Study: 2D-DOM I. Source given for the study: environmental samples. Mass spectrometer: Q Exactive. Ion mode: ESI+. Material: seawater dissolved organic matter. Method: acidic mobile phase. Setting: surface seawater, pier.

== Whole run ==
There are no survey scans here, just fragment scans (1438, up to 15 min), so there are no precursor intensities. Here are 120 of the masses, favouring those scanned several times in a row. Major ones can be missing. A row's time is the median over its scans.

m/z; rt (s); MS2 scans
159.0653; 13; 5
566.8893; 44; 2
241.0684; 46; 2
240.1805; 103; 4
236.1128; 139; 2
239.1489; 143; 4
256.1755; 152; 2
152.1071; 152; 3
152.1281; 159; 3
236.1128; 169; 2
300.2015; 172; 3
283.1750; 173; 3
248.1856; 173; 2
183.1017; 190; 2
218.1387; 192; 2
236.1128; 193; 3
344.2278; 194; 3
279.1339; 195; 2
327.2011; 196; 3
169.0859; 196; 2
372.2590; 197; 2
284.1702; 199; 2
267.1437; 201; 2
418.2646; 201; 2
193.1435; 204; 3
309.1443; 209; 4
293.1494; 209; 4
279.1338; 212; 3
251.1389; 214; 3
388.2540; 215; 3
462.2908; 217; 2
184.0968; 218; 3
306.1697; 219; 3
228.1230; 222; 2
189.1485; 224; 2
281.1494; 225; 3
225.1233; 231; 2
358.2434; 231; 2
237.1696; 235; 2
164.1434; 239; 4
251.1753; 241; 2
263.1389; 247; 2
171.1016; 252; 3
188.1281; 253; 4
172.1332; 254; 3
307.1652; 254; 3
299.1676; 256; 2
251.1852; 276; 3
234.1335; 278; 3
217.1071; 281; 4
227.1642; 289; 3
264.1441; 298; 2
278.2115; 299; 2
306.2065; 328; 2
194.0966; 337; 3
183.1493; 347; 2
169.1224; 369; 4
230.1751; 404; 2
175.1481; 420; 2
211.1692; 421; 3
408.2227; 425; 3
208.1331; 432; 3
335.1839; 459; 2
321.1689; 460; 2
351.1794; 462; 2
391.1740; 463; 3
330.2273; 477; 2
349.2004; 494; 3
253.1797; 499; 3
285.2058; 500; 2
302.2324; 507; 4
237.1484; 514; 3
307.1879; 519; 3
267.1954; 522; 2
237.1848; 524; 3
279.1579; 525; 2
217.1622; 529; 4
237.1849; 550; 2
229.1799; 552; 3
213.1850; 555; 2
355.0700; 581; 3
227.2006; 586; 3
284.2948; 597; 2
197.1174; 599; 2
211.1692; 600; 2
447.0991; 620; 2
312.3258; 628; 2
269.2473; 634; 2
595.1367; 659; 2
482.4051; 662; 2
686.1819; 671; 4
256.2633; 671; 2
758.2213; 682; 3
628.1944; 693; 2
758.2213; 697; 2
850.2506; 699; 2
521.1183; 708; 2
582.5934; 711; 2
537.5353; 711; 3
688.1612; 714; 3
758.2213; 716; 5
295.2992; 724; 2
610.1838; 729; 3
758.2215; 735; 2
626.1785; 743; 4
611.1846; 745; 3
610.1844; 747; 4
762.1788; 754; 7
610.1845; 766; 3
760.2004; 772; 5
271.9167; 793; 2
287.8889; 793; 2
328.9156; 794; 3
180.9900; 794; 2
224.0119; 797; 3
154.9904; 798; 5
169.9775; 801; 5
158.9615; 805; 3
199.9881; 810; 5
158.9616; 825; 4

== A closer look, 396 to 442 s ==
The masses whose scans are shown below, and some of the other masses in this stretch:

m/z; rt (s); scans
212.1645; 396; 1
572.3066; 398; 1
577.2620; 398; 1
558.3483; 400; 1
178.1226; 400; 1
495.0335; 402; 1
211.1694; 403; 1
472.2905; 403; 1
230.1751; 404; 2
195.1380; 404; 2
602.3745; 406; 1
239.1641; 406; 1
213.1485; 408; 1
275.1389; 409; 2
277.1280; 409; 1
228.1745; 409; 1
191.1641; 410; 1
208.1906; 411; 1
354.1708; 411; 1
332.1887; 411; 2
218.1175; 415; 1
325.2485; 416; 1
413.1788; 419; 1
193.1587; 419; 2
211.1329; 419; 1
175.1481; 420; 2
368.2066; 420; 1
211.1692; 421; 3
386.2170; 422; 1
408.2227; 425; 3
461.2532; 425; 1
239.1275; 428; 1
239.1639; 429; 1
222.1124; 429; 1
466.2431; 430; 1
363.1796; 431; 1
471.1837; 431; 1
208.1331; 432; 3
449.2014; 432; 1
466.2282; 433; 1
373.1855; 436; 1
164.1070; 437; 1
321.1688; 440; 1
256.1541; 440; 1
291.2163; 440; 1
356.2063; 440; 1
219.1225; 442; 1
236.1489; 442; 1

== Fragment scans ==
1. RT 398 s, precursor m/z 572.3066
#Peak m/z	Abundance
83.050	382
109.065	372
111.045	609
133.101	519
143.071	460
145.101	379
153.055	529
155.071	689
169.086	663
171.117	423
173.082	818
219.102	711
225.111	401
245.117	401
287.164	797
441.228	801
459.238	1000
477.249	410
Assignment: Likely formula C28H42O11 ([M+NH4]+, ion C28H46NO11+). Estimated probability 0.88.
Peak assignments:
477.249 C26H37O8+
459.238 C26H35O7+
441.228 C26H33O6+
287.164 C18H23O3+
219.102 C13H15O3+
173.082 C8H13O4+
171.117 C13H15+
169.086 C9H13O3+
155.071 C8H11O3+
153.055 C8H9O3+
145.101 C11H13+
143.071 C7H11O3+
133.101 C10H13+
111.045 C6H7O2+
109.065 C7H9O+
83.050 C5H7O+

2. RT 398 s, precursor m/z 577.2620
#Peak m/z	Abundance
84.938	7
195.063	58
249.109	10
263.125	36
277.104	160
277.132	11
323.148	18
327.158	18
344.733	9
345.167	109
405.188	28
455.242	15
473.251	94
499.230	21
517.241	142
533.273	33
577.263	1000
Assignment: Appears at about the same time as scan 1, and the two masses fit one molecule, C28H42O11, as [M+NH4]+ there and [M+Na]+ here. So this ion is probably C28H42NaO11+.
Peak assignments:
577.263 precursor
533.273 C27H42NaO9+ (loss of CO2)
517.241 C26H38NaO9+ (loss of C2H4O2)
499.230 C26H36NaO8+ (loss of C2H6O3)
473.251 C25H38NaO7+
455.242 C25H36NaO6+
405.188 C20H30NaO7+
345.167 C18H26NaO5+
327.158 C18H24NaO4+
323.148 C15H24NaO6+
277.104 C13H18NaO5+
263.125 C13H20NaO4+
195.063 C8H12NaO4+

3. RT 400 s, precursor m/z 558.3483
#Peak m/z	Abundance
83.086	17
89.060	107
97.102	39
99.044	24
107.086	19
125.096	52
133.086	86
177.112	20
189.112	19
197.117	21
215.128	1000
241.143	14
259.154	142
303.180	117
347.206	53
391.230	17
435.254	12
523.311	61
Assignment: Likely formula C25H48O12 ([M+NH4]+, ion C25H52NO12+). Estimated probability 1.00.
Chance of each structure for C25H48O12 [M+NH4]+:
O=C(O)CCCCCCCC(=O)OCCOCCOCCOCCOCCOCCOCCOCCO (in silico): 13%
O=C(CCCCCCCC(=O)OCCOCCOCCOCCO)OCCOCCOCCOCCO (in silico): 9%
something else: 78%
Peak assignments:
523.311 C25H47O11+ (loss of H2O + NH3)
303.180 C15H27O6+
259.154 C13H23O5+
215.128 C11H19O4+
133.086 C6H13O3+
125.096 C8H13O+
89.060 C4H9O2+

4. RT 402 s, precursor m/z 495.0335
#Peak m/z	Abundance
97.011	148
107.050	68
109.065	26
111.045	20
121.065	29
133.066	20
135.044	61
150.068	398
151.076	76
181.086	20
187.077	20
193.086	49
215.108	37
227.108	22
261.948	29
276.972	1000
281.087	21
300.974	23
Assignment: Small ions: 151.076 C9H11O2+, 107.050 C7H7O+.

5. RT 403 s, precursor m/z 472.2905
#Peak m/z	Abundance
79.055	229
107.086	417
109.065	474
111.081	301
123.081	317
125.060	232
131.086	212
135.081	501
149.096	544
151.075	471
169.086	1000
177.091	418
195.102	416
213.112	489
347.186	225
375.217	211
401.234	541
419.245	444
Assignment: Best ion formula, uncertain: C24H42NO8+. Estimated probability 0.84.
Peak assignments:
419.245 C24H35O6+ (loss of 2 H2O + NH3)
401.234 C24H33O5+
375.217 C22H31O5+
213.112 C11H17O4+
195.102 C11H15O3+
177.091 C11H13O2+
169.086 C9H13O3+
151.075 C9H11O2+
149.096 C10H13O+
135.081 C9H11O+
131.086 C10H11+
125.060 C7H9O2+
123.081 C8H11O+
111.081 C7H11O+
109.065 C7H9O+
107.086 C8H11+
79.055 C6H7+

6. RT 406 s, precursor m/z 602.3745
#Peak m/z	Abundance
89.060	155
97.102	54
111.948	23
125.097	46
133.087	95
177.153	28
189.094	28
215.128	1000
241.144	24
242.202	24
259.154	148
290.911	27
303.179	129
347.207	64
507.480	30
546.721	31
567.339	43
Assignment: Likely formula C27H52O13 ([M+NH4]+, ion C27H56NO13+). Estimated probability 0.97.
Chance of each structure for C27H52O13 [M+NH4]+:
O=C(O)CCCCCCCC(=O)OCCOCCOCCOCCOCCOCCOCCOCCOCCO (in silico): 15%
O=C(CCCCCCCC(=O)OCCOCCOCCOCCOCCO)OCCOCCOCCOCCO (in silico): 7%
something else: 78%
Peak assignments:
567.339 C27H51O12+ (loss of H2O + NH3)
259.154 C13H23O5+
215.128 C11H19O4+
133.087 C6H13O3+
125.097 C8H13O+
97.102 C7H13+
89.060 C4H9O2+

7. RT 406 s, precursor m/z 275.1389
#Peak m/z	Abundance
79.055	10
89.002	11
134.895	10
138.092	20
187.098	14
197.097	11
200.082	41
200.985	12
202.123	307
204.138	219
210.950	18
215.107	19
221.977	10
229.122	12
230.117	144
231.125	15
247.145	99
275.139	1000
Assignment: Likely formula C15H18N2O3 ([M+H]+, ion C15H19N2O3+). Estimated probability 0.70.
Chance of each structure for C15H18N2O3 [M+H]+:
N-acetylaminoglutethimide, CCC1(c2ccc(NC(C)=O)cc2)CCC(=O)NC1=O: 14%
CCCc1cc(CC(=O)O)c2[nH]c(CC(N)=O)cc2c1: 6%
something else: 80%
Peak assignments:
275.139 precursor
247.145 C14H19N2O2+ (loss of CO)
230.117 C14H16NO2+ (loss of CH3NO)
215.107 C14H15O2+ (loss of CH4N2O)
204.138 C13H18NO+ (loss of C2HNO2)
202.123 C13H16NO+ (loss of C2H3NO2)
138.092 C8H12NO+

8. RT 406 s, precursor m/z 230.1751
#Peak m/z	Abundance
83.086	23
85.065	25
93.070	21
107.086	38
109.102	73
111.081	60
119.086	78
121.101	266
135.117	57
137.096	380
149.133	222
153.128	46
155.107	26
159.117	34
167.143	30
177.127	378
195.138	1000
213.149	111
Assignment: Level 3: related to the [M+NH4]+ ion of 2-((1S)-1-Hydroxypentyl)-4-methoxy-2,3-dihydropyran-6-one, CCCCC(O)C1CC(OC)=CC(=O)O1, with +CH2 -O (-1.9793 Da). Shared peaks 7, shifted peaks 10. That gives C12H20O3 ([M+NH4]+). Treat the relationship as a lead only.
Peak assignments:
213.149 C12H21O3+ (loss of NH3)
195.138 C12H19O2+ (loss of H2O + NH3)
177.127 C12H17O+ (loss of 2 H2O + NH3)
167.143 C11H19O+ (loss of CH5NO2)
155.107 C9H15O2+ (loss of C3H9NO)
153.128 C10H17O+ (loss of C2H7NO2)
149.133 C11H17+
137.096 C9H13O+
135.117 C10H15+
121.101 C9H13+
119.086 C9H11+
111.081 C7H11O+
109.102 C8H13+
107.086 C8H11+
93.070 C7H9+
85.065 C5H9O+
83.086 C6H11+

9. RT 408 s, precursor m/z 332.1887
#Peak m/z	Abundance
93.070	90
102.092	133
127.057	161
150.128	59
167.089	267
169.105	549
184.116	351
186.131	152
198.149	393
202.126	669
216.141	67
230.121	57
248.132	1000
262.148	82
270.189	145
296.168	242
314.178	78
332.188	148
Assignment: Likely formula C16H29NO4S ([M+H]+, ion C16H30NO4S+). Estimated probability 0.90.
Peak assignments:
332.188 precursor
314.178 C16H28NO3S+ (loss of H2O)
296.168 C16H26NO2S+ (loss of 2 H2O)
270.189 C15H28NOS+ (loss of CH2O3)
262.148 C12H24NO3S+ (loss of C4H6O)
248.132 C11H22NO3S+ (loss of C5H8O)
230.121 C11H20NO2S+
216.141 C11H22NOS+
202.126 C10H20NOS+
198.149 C11H20NO2+
186.131 C10H20NS+
184.116 C10H18NS+
169.105 C10H17S+
167.089 C10H15S+
150.128 C10H16N+
127.057 C7H11S+
102.092 C5H12NO+
93.070 C7H9+

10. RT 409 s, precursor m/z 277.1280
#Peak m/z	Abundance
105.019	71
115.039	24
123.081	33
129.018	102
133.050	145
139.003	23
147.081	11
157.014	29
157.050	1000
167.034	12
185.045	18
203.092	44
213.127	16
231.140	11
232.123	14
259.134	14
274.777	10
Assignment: C12H20O7, seen as [M+H]+. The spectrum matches Triethyl citrate, CCOC(=O)CC(O)(CC(=O)OCC)C(=O)OCC (MSI level 2).
Peak assignments:
203.092 C9H15O5+ (loss of C3H6O2)
157.050 C7H9O4+
133.050 C5H9O4+
129.018 C5H5O4+
115.039 C5H7O3+
105.019 C3H5O4+

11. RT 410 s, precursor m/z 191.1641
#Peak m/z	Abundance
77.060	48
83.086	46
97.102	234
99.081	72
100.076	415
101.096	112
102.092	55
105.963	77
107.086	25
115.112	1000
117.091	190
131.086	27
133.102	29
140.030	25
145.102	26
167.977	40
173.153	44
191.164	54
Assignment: Likely formula C10H22O3 ([M+H]+, ion C10H23O3+). Estimated probability 0.95.
Chance of each structure for C10H22O3 [M+H]+:
1-(1-butoxypropan-2-yloxy)propan-2-ol, CCCCOCC(C)OCC(C)O: 22%
something else: 78%
Peak assignments:
191.164 precursor
117.091 C6H13O2+ (loss of C4H10O)
115.112 C7H15O+ (loss of C3H8O2)
101.096 C6H13O+ (loss of C4H10O2)
99.081 C6H11O+
97.102 C7H13+
83.086 C6H11+
77.060 C3H9O2+

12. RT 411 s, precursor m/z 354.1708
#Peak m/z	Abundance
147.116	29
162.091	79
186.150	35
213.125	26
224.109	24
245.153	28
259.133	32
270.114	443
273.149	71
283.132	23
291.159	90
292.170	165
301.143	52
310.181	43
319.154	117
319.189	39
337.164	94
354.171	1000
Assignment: Elutes with scan 9, and the two masses fit one molecule, C16H29NO4S, as [M+H]+ there and [M+Na]+ here. That would make the ion C16H29NNaO4S+.
Peak assignments:
354.171 precursor
270.114 C11H21NNaO3S+ (loss of C5H8O)
259.133 C11H24NaO3S+ (loss of C5H5NO)
245.153 C16H21O2+
224.109 C10H19NNaOS+
186.150 C10H20NO2+
162.091 C10H12NO+
147.116 C11H15+

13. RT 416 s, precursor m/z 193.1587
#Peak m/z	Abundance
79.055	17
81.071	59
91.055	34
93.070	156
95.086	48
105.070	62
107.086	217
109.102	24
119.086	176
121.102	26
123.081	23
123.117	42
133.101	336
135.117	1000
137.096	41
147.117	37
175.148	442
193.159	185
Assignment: Likely formula C13H20O ([M+H]+, ion C13H21O+). Estimated probability 0.79.
Chance of each structure for C13H20O [M+H]+:
Ionone, CC(=O)C=CC1C(C)=CCCC1(C)C: 10%
1-(3-methyl-6-prop-1-en-2-ylcyclohex-2-en-1-yl)propan-2-one, C=C(C)C1CCC(C)=CC1CC(C)=O: 5%
pseudoionone, CC(=O)C=CC=C(C)CCC=C(C)C: 4%
something else: 81%
Peak assignments:
193.159 precursor
175.148 C13H19+ (loss of H2O)
137.096 C9H13O+ (loss of C4H8)
135.117 C10H15+ (loss of C3H6O)
133.101 C10H13+ (loss of C3H8O)
123.117 C9H15+ (loss of C4H6O)
119.086 C9H11+ (loss of C4H10O)
107.086 C8H11+ (loss of C5H10O)
105.070 C8H9+ (loss of C5H12O)
95.086 C7H11+ (loss of C6H10O)
93.070 C7H9+
81.071 C6H9+

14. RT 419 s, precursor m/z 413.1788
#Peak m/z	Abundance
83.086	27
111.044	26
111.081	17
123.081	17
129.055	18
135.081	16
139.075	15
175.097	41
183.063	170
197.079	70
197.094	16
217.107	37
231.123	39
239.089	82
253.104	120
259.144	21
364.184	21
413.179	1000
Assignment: Likely formula C18H30O9 ([M+Na]+, ion C18H30NaO9+). This ion alone may not settle the call. Estimated probability 0.91.
Peak assignments:
413.179 precursor
239.089 C10H16NaO5+
231.123 C11H19O5+
217.107 C10H17O5+
197.079 C8H14NaO4+
183.063 C7H12NaO4+
175.097 C8H15O4+
139.075 C8H11O2+
135.081 C9H11O+
129.055 C6H9O3+
123.081 C8H11O+
111.081 C7H11O+
111.044 C6H7O2+
83.086 C6H11+

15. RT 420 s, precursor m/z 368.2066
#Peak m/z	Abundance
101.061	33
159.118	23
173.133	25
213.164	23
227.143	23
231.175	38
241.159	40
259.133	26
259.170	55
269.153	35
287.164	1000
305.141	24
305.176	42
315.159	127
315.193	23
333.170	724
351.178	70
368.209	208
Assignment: Likely formula C19H26O6 ([M+NH4]+, ion C19H30NO6+). Estimated probability 0.98.
Peak assignments:
368.209 precursor
333.170 C19H25O5+ (loss of H2O + NH3)
315.159 C19H23O4+ (loss of 2 H2O + NH3)
305.176 C18H25O4+ (loss of CH5NO2)
287.164 C18H23O3+
259.170 C17H23O2+

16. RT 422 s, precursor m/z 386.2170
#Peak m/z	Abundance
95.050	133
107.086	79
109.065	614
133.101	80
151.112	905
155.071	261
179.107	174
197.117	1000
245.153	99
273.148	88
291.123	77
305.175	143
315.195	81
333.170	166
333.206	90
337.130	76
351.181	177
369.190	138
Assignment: Likely formula C19H28O7 ([M+NH4]+, ion C19H32NO7+). Estimated probability 0.93.
Peak assignments:
369.190 C19H29O7+ (loss of NH3)
351.181 C19H27O6+ (loss of H2O + NH3)
333.170 C19H25O5+ (loss of 2 H2O + NH3)
305.175 C18H25O4+
291.123 C16H19O5+
273.148 C17H21O3+
245.153 C16H21O2+
197.117 C11H17O3+
179.107 C11H15O2+
155.071 C8H11O3+
151.112 C10H15O+
133.101 C10H13+
109.065 C7H9O+
107.086 C8H11+
95.050 C6H7O+

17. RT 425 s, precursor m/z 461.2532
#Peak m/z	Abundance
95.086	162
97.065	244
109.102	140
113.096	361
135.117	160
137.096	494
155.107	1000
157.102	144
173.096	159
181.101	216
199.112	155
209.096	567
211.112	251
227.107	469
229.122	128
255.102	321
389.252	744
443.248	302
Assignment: Likely formula C26H36O7 ([M+H]+, ion C26H37O7+). Estimated probability 0.82.
Peak assignments:
255.102 C16H15O3+
229.122 C15H17O2+
227.107 C15H15O2+
211.112 C15H15O+
209.096 C15H13O+
199.112 C14H15O+
181.101 C14H13+
173.096 C12H13O+
157.102 C12H13+
155.107 C9H15O2+
137.096 C9H13O+
135.117 C10H15+
113.096 C7H13O+
109.102 C8H13+
97.065 C6H9O+
95.086 C7H11+

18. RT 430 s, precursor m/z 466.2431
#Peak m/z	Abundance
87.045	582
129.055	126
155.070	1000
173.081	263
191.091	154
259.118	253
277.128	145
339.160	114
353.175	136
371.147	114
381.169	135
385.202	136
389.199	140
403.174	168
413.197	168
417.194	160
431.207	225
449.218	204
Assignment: Likely formula C24H32O8 ([M+NH4]+, ion C24H36NO8+). Estimated probability 0.82.
Peak assignments:
449.218 C24H33O8+ (loss of NH3)
431.207 C24H31O7+ (loss of H2O + NH3)
413.197 C24H29O6+ (loss of 2 H2O + NH3)
385.202 C23H29O5+
381.169 C23H25O5+
353.175 C22H25O4+
339.160 C21H23O4+
259.118 C12H19O6+
191.091 C8H15O5+
173.081 C8H13O4+
155.070 C8H11O3+
129.055 C6H9O3+
87.045 C4H7O2+

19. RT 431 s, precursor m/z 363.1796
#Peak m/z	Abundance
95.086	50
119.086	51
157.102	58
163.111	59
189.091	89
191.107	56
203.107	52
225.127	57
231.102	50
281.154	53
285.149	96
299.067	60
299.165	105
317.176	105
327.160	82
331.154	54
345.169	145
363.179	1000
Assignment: Likely formula C20H26O6 ([M+H]+, ion C20H27O6+). Estimated probability 0.84.
Peak assignments:
363.179 precursor
331.154 C19H23O5+ (loss of CH4O)
327.160 C20H23O4+ (loss of 2 H2O)
317.176 C19H25O4+ (loss of CH2O2)
299.165 C19H23O3+ (loss of CH2O2 + H2O)
285.149 C18H21O3+ (loss of C2H6O3)
281.154 C19H21O2+
231.102 C14H15O3+
225.127 C16H17O+
203.107 C13H15O2+
191.107 C12H15O2+
189.091 C12H13O2+
163.111 C11H15O+
157.102 C12H13+
119.086 C9H11+
95.086 C7H11+

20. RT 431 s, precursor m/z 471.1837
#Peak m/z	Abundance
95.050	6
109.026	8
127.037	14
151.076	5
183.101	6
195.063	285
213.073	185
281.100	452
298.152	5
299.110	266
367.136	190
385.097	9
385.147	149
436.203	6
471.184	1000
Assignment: [M+Na]+ of C20H32O11, probably CC(O)CC(=O)OC(C)CC(=O)OC(C)CC(=O)OC(C)CC(=O)OC(C)CC(=O)O. Estimated probability 0.78.
Chance of each structure for C20H32O11 [M+Na]+:
CC(O)CC(=O)OC(C)CC(=O)OC(C)CC(=O)OC(C)CC(=O)OC(C)CC(=O)O: 78%
something else: 22%
Peak assignments:
471.184 precursor
385.147 C16H26NaO9+ (loss of C4H6O2)
367.136 C16H24NaO8+
299.110 C12H20NaO7+
281.100 C12H18NaO6+
213.073 C8H14NaO5+
195.063 C8H12NaO4+

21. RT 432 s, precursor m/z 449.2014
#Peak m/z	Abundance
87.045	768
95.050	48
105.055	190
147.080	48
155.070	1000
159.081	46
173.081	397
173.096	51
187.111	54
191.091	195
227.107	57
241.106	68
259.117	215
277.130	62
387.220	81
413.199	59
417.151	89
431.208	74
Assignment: Appears at about the same time as scan 20, and the two masses fit one molecule, C20H32O11, as [M+Na]+ there and [M+H]+ here. So this ion is probably C20H33O11+.
Chance of each structure:
CC(O)CC(=O)OC(C)CC(=O)OC(C)CC(=O)OC(C)CC(=O)OC(C)CC(=O)O as [M+H]+: 51%
CC(O)CC(=O)OC(C)CC(=O)OCC(OC(=O)CC(C)OC(=O)CC(C)O)C(O)CO as [M+H-H2O]+: 6%
CC(O)CC(=O)OC(C)CC(=O)OCC(O)C(O)COC(=O)CC(C)OC(=O)CC(C)O as [M+H-H2O]+: 5%
CC(O)CC(=O)OC(C)CC(=O)OC(CO)C(CO)OC(=O)CC(C)OC(=O)CC(C)O as [M+H-H2O]+: 5%
CC(O)CC(=O)OCC(OC(=O)CC(C)O)C(COC(=O)CC(C)O)OC(=O)CC(C)O as [M+H-H2O]+: 4%
something else: 29%
Peak assignments:
259.117 C12H19O6+
227.107 C15H15O2+
191.091 C8H15O5+
187.111 C13H15O+
173.096 C12H13O+
173.081 C8H13O4+
159.081 C11H11O+
155.070 C8H11O3+
147.080 C10H11O+
105.055 C4H9O3+
95.050 C6H7O+
87.045 C4H7O2+

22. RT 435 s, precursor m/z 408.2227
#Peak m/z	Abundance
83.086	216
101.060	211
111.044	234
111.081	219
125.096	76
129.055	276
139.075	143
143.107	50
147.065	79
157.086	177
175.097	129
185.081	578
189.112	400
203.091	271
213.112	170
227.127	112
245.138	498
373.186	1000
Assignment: Likely formula C18H30O9 ([M+NH4]+, ion C18H34NO9+). Estimated probability 0.99.
Peak assignments:
373.186 C18H29O8+ (loss of H2O + NH3)
245.138 C12H21O5+
227.127 C12H19O4+
213.112 C11H17O4+
203.091 C9H15O5+
189.112 C9H17O4+
185.081 C9H13O4+
175.097 C8H15O4+
157.086 C8H13O3+
147.065 C6H11O4+
143.107 C8H15O2+
139.075 C8H11O2+
129.055 C6H9O3+
125.096 C8H13O+
111.081 C7H11O+
111.044 C6H7O2+
101.060 C5H9O2+
83.086 C6H11+

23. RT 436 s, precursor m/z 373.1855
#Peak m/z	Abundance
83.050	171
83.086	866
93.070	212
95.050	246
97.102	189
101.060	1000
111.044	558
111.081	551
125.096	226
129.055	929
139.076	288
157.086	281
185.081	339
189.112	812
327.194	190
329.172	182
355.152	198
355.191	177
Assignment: Best ion formula, uncertain: C18H29O8+. Estimated probability 0.51.
Peak assignments:
189.112 C9H17O4+
185.081 C9H13O4+
157.086 C8H13O3+
139.076 C8H11O2+
129.055 C6H9O3+
125.096 C8H13O+
111.081 C7H11O+
111.044 C6H7O2+
101.060 C5H9O2+
97.102 C7H13+
95.050 C6H7O+
93.070 C7H9+
83.086 C6H11+
83.050 C5H7O+

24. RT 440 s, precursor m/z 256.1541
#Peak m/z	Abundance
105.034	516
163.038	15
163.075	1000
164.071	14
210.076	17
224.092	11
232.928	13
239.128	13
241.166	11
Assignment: Ion formula C13H22NO4+; adduct and structure open. Estimated probability 1.00.
Peak assignments:
163.075 C10H11O2+
105.034 C7H5O+

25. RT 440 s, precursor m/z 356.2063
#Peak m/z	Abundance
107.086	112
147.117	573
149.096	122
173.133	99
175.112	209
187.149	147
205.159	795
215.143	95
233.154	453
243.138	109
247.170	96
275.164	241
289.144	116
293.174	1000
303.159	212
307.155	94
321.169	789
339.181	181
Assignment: Likely formula C18H26O6 ([M+NH4]+, ion C18H30NO6+). Estimated probability 0.99.
Peak assignments:
339.181 C18H27O6+ (loss of NH3)
321.169 C18H25O5+ (loss of H2O + NH3)
307.155 C17H23O5+
303.159 C18H23O4+ (loss of 2 H2O + NH3)
293.174 C17H25O4+ (loss of CH5NO2)
289.144 C17H21O4+
275.164 C17H23O3+
247.170 C16H23O2+
243.138 C16H19O2+
233.154 C15H21O2+
215.143 C15H19O+
205.159 C14H21O+
187.149 C14H19+
175.112 C12H15O+
173.133 C13H17+
149.096 C10H13O+
147.117 C11H15+
107.086 C8H11+

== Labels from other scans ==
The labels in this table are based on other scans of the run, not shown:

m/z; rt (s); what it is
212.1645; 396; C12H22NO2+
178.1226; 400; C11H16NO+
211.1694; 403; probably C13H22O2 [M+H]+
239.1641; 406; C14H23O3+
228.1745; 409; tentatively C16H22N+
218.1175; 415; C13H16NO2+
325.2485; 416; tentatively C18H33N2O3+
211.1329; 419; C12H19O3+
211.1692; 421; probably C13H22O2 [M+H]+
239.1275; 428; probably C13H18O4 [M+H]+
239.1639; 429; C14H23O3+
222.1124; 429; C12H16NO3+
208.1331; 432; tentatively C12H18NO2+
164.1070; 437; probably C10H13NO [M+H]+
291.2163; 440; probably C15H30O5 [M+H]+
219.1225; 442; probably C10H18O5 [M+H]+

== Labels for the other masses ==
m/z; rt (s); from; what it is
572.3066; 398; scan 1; probably C28H42O11 [M+NH4]+
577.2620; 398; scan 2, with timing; probably [M+Na]+ of the molecule that gives 572.3066 (C28H42O11)
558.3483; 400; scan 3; probably C25H48O12 [M+NH4]+
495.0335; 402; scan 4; unassigned
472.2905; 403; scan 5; tentatively C24H42NO8+
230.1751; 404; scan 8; probably C12H20O3 [M+NH4]+
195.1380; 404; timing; probably [M+H-H2O]+ of the molecule that gives 230.1751 (C12H20O3)
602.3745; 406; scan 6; probably C27H52O13 [M+NH4]+
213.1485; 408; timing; probably [M+H]+ of the molecule that gives 230.1751 (C12H20O3)
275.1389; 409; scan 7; probably C15H18N2O3 [M+H]+
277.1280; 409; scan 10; putatively Triethyl citrate, C12H20O7 [M+H]+, usually a lab contaminant
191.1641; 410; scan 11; probably C10H22O3 [M+H]+
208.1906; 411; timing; probably [M+NH4]+ of the molecule that gives 191.1641 (C10H22O3)
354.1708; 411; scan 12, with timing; probably [M+Na]+ of the molecule that gives 332.1887 (C16H29NO4S)
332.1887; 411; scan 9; probably C16H29NO4S [M+H]+
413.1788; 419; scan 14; probably C18H30O9 [M+Na]+
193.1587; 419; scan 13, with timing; probably [M+H-H2O]+ of the molecule that gives 211.1692 (C13H22O2)
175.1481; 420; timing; probably [M+H-2H2O]+ of the molecule that gives 211.1692 (C13H22O2)
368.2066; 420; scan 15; probably C19H26O6 [M+NH4]+
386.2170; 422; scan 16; probably C19H28O7 [M+NH4]+
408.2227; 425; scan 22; probably C18H30O9 [M+NH4]+
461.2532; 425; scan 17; probably C26H36O7 [M+H]+
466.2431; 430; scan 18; probably C24H32O8 [M+NH4]+
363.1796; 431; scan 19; probably C20H26O6 [M+H]+
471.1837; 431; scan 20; likely CC(O)CC(=O)OC(C)CC(=O)OC(C)CC(=O)OC(C)CC(=O)OC(C)CC(=O)O, C20H32O11 [M+Na]+
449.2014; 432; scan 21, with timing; probably [M+H]+ of the molecule that gives 471.1837 (C20H32O11)
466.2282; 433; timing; probably [M+NH4]+ of the molecule that gives 471.1837 (C20H32O11)
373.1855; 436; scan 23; tentatively C18H29O8+
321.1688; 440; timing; probably [M+H-H2O]+ of the molecule that gives 356.2063 (C18H26O6)
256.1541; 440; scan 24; C13H22NO4+
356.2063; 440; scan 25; probably C18H26O6 [M+NH4]+
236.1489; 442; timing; probably [M+NH4]+ of the molecule that gives 219.1225 (C10H18O5)

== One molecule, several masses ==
- At 398 s, 2 masses probably come from one molecule, C28H42O11: 572.3066 [M+NH4]+ and 577.2620 [M+Na]+.
- At 404 s, 3 masses probably come from one molecule, C12H20O3: 230.1751 [M+NH4]+, 213.1485 [M+H]+ and 195.1380 [M+H-H2O]+.
- At 410 s, 2 masses probably come from one molecule, C10H22O3: 191.1641 [M+H]+ and 208.1906 [M+NH4]+.
- At 411 s, 2 masses probably come from one molecule, C16H29NO4S: 332.1887 [M+H]+ and 354.1708 [M+Na]+.
- At 421 s, 3 masses probably come from one molecule, C13H22O2: 211.1692 [M+H]+, 193.1587 [M+H-H2O]+ and 175.1481 [M+H-2H2O]+.
- At 431 s, 3 masses probably come from one molecule, likely CC(O)CC(=O)OC(C)CC(=O)OC(C)CC(=O)OC(C)CC(=O)OC(C)CC(=O)O (C20H32O11): 471.1837 [M+Na]+, 449.2014 [M+H]+ and 466.2282 [M+NH4]+.
- At 440 s, 2 masses probably come from one molecule, C18H26O6: 356.2063 [M+NH4]+ and 321.1688 [M+H-H2O]+.
- At 442 s, 2 masses probably come from one molecule, C10H18O5: 219.1225 [M+H]+ and 236.1489 [M+NH4]+.